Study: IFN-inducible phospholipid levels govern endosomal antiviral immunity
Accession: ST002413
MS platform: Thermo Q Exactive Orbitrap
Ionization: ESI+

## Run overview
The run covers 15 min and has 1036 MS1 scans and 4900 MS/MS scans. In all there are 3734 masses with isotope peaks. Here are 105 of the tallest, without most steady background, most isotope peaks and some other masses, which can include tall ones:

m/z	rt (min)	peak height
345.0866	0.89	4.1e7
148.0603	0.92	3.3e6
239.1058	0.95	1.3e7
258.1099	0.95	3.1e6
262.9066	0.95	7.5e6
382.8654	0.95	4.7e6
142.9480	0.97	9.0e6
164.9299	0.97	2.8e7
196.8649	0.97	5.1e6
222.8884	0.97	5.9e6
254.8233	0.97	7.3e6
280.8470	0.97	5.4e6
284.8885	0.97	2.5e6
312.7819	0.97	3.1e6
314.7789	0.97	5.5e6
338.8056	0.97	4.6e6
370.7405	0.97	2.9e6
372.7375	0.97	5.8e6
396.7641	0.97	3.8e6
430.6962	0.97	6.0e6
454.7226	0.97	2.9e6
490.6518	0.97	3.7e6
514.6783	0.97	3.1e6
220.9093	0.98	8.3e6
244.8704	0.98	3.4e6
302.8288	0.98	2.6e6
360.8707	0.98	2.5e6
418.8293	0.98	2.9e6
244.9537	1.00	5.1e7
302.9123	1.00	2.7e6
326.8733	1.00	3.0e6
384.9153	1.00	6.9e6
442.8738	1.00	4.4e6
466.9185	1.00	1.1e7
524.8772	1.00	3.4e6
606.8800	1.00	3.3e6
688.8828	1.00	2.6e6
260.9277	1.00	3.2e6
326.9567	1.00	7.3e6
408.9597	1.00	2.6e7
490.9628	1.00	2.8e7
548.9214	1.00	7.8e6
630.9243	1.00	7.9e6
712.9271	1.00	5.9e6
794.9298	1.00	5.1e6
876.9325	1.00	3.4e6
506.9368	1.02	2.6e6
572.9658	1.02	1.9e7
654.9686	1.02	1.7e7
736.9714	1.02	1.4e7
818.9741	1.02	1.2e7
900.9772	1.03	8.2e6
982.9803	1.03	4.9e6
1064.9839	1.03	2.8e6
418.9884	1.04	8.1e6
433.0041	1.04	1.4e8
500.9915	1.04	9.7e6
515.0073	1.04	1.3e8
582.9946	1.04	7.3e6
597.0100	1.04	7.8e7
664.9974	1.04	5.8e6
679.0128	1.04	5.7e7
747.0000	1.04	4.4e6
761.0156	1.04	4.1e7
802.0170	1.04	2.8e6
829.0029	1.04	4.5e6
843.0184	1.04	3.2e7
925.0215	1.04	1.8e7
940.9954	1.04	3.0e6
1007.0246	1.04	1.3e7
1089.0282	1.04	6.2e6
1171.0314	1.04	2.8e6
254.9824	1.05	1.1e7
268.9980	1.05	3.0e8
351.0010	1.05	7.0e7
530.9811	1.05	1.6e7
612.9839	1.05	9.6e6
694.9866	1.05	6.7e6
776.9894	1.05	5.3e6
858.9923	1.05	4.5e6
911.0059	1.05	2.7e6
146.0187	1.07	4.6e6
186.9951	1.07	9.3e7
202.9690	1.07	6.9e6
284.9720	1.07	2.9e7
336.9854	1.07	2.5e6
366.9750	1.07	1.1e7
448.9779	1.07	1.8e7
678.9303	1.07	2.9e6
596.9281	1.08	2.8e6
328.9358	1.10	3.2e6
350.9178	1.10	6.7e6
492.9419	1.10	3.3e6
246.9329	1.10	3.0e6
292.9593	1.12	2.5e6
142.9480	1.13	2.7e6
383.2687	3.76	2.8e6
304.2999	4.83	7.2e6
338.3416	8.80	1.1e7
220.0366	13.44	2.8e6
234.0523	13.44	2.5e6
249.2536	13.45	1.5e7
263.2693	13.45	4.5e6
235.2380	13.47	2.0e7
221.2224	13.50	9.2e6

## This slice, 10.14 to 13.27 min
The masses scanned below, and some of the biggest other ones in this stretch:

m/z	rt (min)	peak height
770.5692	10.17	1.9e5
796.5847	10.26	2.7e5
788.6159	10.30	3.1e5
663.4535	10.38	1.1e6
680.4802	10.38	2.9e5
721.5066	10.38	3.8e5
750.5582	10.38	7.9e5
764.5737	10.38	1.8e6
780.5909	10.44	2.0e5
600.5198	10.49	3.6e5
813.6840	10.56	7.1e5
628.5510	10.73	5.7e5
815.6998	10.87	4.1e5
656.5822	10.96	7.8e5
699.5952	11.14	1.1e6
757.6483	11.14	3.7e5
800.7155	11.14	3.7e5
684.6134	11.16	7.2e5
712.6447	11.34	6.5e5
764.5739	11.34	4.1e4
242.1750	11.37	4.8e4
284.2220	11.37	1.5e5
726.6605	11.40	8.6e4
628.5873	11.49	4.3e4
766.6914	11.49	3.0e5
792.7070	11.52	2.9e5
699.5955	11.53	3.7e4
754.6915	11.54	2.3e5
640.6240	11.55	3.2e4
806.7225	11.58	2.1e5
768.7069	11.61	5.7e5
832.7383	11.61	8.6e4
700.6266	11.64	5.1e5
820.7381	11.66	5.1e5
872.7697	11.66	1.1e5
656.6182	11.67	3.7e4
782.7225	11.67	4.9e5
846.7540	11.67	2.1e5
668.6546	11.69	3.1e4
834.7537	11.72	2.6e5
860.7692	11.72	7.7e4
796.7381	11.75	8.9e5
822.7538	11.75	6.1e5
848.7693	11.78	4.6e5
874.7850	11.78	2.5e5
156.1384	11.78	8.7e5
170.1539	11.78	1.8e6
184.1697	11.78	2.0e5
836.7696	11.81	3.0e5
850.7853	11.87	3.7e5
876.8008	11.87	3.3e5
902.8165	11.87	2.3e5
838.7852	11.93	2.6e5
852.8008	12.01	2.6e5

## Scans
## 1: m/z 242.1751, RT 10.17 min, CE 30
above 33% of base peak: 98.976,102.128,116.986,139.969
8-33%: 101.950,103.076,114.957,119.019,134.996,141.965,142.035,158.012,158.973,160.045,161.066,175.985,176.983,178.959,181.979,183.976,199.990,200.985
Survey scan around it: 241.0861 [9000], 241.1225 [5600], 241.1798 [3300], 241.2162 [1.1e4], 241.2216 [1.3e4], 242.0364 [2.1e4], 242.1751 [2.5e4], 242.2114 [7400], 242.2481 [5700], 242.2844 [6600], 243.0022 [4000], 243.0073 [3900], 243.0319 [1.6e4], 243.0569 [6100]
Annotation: Tentative composition C13H24NO3+. Much of the strong signal is not assigned to this ion. The spectrum may be mixed.

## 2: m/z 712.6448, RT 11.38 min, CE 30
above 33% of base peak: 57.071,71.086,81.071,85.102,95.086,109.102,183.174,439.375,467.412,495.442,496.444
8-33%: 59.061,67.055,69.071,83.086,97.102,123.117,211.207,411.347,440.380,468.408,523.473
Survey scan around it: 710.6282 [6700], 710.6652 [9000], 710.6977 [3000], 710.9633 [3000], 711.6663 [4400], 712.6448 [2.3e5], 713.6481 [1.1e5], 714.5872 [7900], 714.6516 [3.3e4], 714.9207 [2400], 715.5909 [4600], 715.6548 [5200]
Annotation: The ion is C43H86NO6+. Likely class: Glycerolipids.

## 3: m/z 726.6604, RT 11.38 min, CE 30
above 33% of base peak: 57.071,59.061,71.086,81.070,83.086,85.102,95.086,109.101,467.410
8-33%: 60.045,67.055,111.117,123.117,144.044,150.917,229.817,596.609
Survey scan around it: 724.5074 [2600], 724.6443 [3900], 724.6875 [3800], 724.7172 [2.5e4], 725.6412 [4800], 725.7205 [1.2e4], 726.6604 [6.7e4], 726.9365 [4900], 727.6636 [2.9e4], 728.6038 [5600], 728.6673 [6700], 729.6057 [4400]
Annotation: The ion is C44H88NO6+. Likely class: Glycerolipids.

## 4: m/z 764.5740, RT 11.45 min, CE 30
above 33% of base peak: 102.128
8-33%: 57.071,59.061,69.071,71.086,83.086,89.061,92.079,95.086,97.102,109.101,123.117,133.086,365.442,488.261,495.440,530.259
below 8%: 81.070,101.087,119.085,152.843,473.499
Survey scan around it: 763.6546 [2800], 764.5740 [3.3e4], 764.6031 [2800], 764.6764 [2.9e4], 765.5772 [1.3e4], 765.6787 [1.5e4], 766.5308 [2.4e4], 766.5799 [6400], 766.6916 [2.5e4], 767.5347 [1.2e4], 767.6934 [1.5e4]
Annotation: Low-mass fragments fit 123.117 C9H15+, 109.101 C8H13+, 102.128 C6H16N+, 95.086 C7H11+, 71.086 C5H11+.

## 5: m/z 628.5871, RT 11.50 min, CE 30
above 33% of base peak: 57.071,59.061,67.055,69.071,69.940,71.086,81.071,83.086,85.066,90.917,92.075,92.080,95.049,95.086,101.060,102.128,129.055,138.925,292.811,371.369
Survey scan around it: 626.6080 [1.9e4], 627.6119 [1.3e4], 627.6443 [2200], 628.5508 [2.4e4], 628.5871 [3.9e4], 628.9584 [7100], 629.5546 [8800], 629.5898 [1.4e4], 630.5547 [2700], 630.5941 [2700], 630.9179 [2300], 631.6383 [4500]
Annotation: The ion is C38H78NO5+.

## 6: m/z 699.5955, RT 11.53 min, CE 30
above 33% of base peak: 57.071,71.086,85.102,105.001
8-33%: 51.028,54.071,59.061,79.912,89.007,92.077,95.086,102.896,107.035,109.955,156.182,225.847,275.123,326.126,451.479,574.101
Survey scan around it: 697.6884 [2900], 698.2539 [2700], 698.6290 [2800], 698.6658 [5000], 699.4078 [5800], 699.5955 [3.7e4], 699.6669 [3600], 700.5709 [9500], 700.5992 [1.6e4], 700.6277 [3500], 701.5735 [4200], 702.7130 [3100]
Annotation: Low-mass fragments fit 95.086 C7H11+, 85.102 C6H13+, 71.086 C5H11+.

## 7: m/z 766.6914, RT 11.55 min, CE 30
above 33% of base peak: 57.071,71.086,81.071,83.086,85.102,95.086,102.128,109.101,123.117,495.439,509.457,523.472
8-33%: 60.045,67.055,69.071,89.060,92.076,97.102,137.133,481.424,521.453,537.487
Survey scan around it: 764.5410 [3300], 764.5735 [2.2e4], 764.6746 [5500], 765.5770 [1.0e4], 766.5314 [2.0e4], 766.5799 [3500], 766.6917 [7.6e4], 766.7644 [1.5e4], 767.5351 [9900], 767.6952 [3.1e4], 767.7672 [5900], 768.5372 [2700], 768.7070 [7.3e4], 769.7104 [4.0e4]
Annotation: The ion is C47H92NO6+. Likely class: Glycerolipids.

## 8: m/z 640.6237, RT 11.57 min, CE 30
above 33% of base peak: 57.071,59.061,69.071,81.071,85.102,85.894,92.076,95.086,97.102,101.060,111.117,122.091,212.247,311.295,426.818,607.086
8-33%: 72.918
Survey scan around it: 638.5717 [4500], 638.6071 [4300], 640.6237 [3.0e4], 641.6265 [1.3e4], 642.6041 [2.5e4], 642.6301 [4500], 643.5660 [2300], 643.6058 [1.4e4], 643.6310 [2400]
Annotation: Tentative composition C40H82NO4+.

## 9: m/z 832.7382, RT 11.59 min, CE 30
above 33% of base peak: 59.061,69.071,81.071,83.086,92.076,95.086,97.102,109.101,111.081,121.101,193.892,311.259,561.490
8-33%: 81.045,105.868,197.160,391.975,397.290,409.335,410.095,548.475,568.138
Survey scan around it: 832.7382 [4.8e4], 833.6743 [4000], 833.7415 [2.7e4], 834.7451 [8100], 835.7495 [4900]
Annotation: The ion is C52H98NO6+. Likely class: Glycerolipids.

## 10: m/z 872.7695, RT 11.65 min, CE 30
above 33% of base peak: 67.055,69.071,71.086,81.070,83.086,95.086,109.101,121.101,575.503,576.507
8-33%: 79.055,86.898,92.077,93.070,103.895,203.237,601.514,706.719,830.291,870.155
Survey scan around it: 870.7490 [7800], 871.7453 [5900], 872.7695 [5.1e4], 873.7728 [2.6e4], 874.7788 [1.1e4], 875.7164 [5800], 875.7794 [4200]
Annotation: C55H102NO6+; most likely C55H98O6 as [M+NH4]+. No structure assigned.

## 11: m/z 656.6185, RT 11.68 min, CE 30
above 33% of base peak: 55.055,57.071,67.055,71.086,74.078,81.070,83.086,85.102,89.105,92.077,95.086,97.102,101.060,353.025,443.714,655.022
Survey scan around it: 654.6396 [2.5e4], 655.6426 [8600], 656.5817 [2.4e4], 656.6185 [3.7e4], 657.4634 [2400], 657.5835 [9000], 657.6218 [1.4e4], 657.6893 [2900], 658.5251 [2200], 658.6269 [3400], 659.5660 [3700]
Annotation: C40H82NO5+; most likely C40H78O5 as [M+NH4]+. No structure assigned. Likely class: Glycerolipids.
Structure candidates for C40H78O5 [M+NH4]+, most likely first: [(2S)-3-methoxy-2-octadecanoyloxypropyl] octadecanoate, CCCCCCCCCCCCCCCCCC(=O)OCC(COC)OC(=O)CCCCCCCCCCCCCCCCC, p=0.12; not listed, p=0.88

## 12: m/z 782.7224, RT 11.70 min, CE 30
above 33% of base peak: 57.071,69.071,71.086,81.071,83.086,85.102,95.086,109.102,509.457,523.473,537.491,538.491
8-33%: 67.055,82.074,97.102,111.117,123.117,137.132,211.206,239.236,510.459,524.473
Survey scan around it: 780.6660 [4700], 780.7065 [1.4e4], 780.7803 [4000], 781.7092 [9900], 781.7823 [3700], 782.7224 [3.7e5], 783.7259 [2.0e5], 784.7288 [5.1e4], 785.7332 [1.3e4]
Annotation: Level 3: TG 45:0 | C48H92O6 | [M+NH4]+.

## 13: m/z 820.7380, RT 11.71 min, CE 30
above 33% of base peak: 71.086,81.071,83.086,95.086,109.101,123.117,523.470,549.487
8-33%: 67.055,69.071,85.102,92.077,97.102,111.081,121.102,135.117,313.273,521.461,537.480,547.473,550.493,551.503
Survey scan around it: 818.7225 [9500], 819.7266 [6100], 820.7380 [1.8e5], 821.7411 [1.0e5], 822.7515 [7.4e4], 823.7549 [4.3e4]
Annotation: Level 3: TG 48:2 | C51H94O6 | [M+NH4]+. Only the total of carbons and double bonds is known.

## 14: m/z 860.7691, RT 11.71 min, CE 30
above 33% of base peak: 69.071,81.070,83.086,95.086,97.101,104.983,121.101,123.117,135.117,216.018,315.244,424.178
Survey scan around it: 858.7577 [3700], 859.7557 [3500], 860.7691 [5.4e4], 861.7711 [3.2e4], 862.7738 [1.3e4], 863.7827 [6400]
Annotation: Tentative composition C54H102NO6+.

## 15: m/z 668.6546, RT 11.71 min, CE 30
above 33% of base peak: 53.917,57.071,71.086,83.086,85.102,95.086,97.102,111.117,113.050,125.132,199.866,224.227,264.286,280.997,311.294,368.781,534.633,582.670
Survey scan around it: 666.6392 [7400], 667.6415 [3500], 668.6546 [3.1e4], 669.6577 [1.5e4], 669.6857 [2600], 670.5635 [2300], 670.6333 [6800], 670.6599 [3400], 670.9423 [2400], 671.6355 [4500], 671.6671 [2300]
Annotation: Tentative composition C42H86NO4+.

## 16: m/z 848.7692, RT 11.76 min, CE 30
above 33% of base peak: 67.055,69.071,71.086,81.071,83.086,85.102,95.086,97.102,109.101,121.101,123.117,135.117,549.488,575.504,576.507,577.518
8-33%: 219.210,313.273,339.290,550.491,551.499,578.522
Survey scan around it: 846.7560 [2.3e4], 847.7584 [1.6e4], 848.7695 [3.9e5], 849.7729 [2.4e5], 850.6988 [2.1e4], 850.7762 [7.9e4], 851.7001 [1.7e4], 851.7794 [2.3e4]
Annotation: [M+NH4]+ of TG 50:2, C53H98O6 (rule-based lipid annotation). Only the total of carbons and double bonds is known.

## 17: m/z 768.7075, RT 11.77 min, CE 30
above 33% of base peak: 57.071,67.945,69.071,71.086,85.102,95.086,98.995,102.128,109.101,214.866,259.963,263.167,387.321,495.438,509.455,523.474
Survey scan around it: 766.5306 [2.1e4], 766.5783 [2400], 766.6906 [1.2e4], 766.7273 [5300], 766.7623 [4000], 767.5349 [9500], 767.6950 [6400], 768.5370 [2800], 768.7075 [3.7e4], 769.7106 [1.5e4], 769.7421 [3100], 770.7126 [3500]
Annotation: The ion is C47H94NO6+.

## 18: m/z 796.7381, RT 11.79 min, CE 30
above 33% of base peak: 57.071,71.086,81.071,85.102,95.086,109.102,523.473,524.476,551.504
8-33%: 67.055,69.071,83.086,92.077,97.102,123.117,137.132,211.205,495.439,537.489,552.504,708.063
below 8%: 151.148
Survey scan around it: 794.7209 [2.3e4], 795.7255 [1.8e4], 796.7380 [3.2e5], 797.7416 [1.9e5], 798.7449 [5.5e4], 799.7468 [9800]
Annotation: triacylglycerol; TG 46:0; C49H94O6; [M+NH4]+.

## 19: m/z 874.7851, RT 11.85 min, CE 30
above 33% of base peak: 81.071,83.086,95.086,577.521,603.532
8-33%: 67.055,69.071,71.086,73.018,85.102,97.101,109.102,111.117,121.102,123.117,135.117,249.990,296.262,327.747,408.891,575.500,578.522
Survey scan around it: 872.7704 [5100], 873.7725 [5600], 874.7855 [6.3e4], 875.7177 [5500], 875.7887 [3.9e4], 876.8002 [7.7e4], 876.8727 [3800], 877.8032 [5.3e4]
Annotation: C55H104NO6+; most likely C55H100O6 as [M+NH4]+. No structure assigned. Likely class: Glycerolipids.

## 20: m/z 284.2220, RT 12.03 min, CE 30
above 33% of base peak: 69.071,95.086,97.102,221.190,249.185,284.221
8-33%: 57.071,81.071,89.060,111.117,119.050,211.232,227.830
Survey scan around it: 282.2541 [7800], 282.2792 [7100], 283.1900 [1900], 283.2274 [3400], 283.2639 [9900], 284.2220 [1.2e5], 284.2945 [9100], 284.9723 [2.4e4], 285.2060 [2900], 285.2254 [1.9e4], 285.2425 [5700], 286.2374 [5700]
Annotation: The ion is C16H30NO3+.
Structure candidates for C16H26O3 [M+NH4]+, most likely first: 3-[(E)-dodec-2-enyl]oxolane-2,5-dione, CCCCCCCCCC=CCC1CC(=O)OC1=O, p=0.13; not listed, p=0.87

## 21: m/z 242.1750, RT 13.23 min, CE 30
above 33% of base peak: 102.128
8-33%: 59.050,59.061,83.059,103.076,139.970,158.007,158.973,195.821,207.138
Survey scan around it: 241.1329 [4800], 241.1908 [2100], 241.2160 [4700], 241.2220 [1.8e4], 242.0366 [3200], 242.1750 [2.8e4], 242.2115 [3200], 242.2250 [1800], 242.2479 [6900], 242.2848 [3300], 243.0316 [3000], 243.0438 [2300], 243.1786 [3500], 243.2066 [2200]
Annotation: Precursor loses H2O + NH3 to 207.138. Tentative composition C13H24NO3+.

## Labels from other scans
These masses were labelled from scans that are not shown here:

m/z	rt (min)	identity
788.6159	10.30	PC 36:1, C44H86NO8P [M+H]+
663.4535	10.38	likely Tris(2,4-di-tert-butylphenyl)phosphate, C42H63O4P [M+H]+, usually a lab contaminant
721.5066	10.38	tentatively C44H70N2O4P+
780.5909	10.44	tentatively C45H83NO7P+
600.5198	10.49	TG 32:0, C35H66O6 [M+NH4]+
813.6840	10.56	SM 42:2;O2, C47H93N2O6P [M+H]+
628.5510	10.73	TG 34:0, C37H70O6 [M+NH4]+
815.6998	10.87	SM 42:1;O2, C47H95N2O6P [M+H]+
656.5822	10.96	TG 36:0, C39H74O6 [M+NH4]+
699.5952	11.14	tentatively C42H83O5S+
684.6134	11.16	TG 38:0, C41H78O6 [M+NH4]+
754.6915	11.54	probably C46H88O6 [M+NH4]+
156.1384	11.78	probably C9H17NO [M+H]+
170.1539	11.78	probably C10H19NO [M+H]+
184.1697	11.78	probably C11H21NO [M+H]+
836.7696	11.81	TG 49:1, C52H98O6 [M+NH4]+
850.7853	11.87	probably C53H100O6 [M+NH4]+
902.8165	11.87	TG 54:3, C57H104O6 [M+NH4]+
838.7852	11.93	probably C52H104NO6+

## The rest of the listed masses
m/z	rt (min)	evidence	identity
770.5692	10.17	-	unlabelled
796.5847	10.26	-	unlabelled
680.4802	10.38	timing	probably [M+NH4]+ of the molecule that gives 663.4535 (likely Tris(2,4-di-tert-butylphenyl)phosphate), usually a lab contaminant
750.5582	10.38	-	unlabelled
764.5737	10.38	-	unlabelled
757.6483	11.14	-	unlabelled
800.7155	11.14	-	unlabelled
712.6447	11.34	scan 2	C43H86NO6+
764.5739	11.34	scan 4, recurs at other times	unlabelled (perhaps background, or a peak's tail)
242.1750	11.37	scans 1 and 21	tentatively C13H24NO3+ (the spectrum may be mixed)
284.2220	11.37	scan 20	C16H30NO3+
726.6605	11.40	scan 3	C44H88NO6+
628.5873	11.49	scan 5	C38H78NO5+
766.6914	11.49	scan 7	C47H92NO6+
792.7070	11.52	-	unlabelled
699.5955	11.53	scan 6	unlabelled
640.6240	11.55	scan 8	tentatively C40H82NO4+
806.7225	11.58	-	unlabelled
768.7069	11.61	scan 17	C47H94NO6+
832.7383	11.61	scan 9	C52H98NO6+
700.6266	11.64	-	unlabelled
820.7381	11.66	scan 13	TG 48:2, C51H94O6 [M+NH4]+
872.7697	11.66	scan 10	probably C55H98O6 [M+NH4]+
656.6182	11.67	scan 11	probably C40H78O5 [M+NH4]+
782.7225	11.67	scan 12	TG 45:0, C48H92O6 [M+NH4]+
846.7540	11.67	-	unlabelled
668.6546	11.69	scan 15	tentatively C42H86NO4+
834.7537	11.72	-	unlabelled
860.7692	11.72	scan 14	tentatively C54H102NO6+
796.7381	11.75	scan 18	TG 46:0, C49H94O6 [M+NH4]+
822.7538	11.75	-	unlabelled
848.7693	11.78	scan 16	TG 50:2, C53H98O6 [M+NH4]+
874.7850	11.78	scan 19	probably C55H100O6 [M+NH4]+
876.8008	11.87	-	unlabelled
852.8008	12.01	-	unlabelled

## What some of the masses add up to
- At 10.38 min, 2 masses probably come from one molecule, likely Tris(2,4-di-tert-butylphenyl)phosphate (C42H63O4P), usually a lab contaminant: 663.4535 [M+H]+ and 680.4802 [M+NH4]+.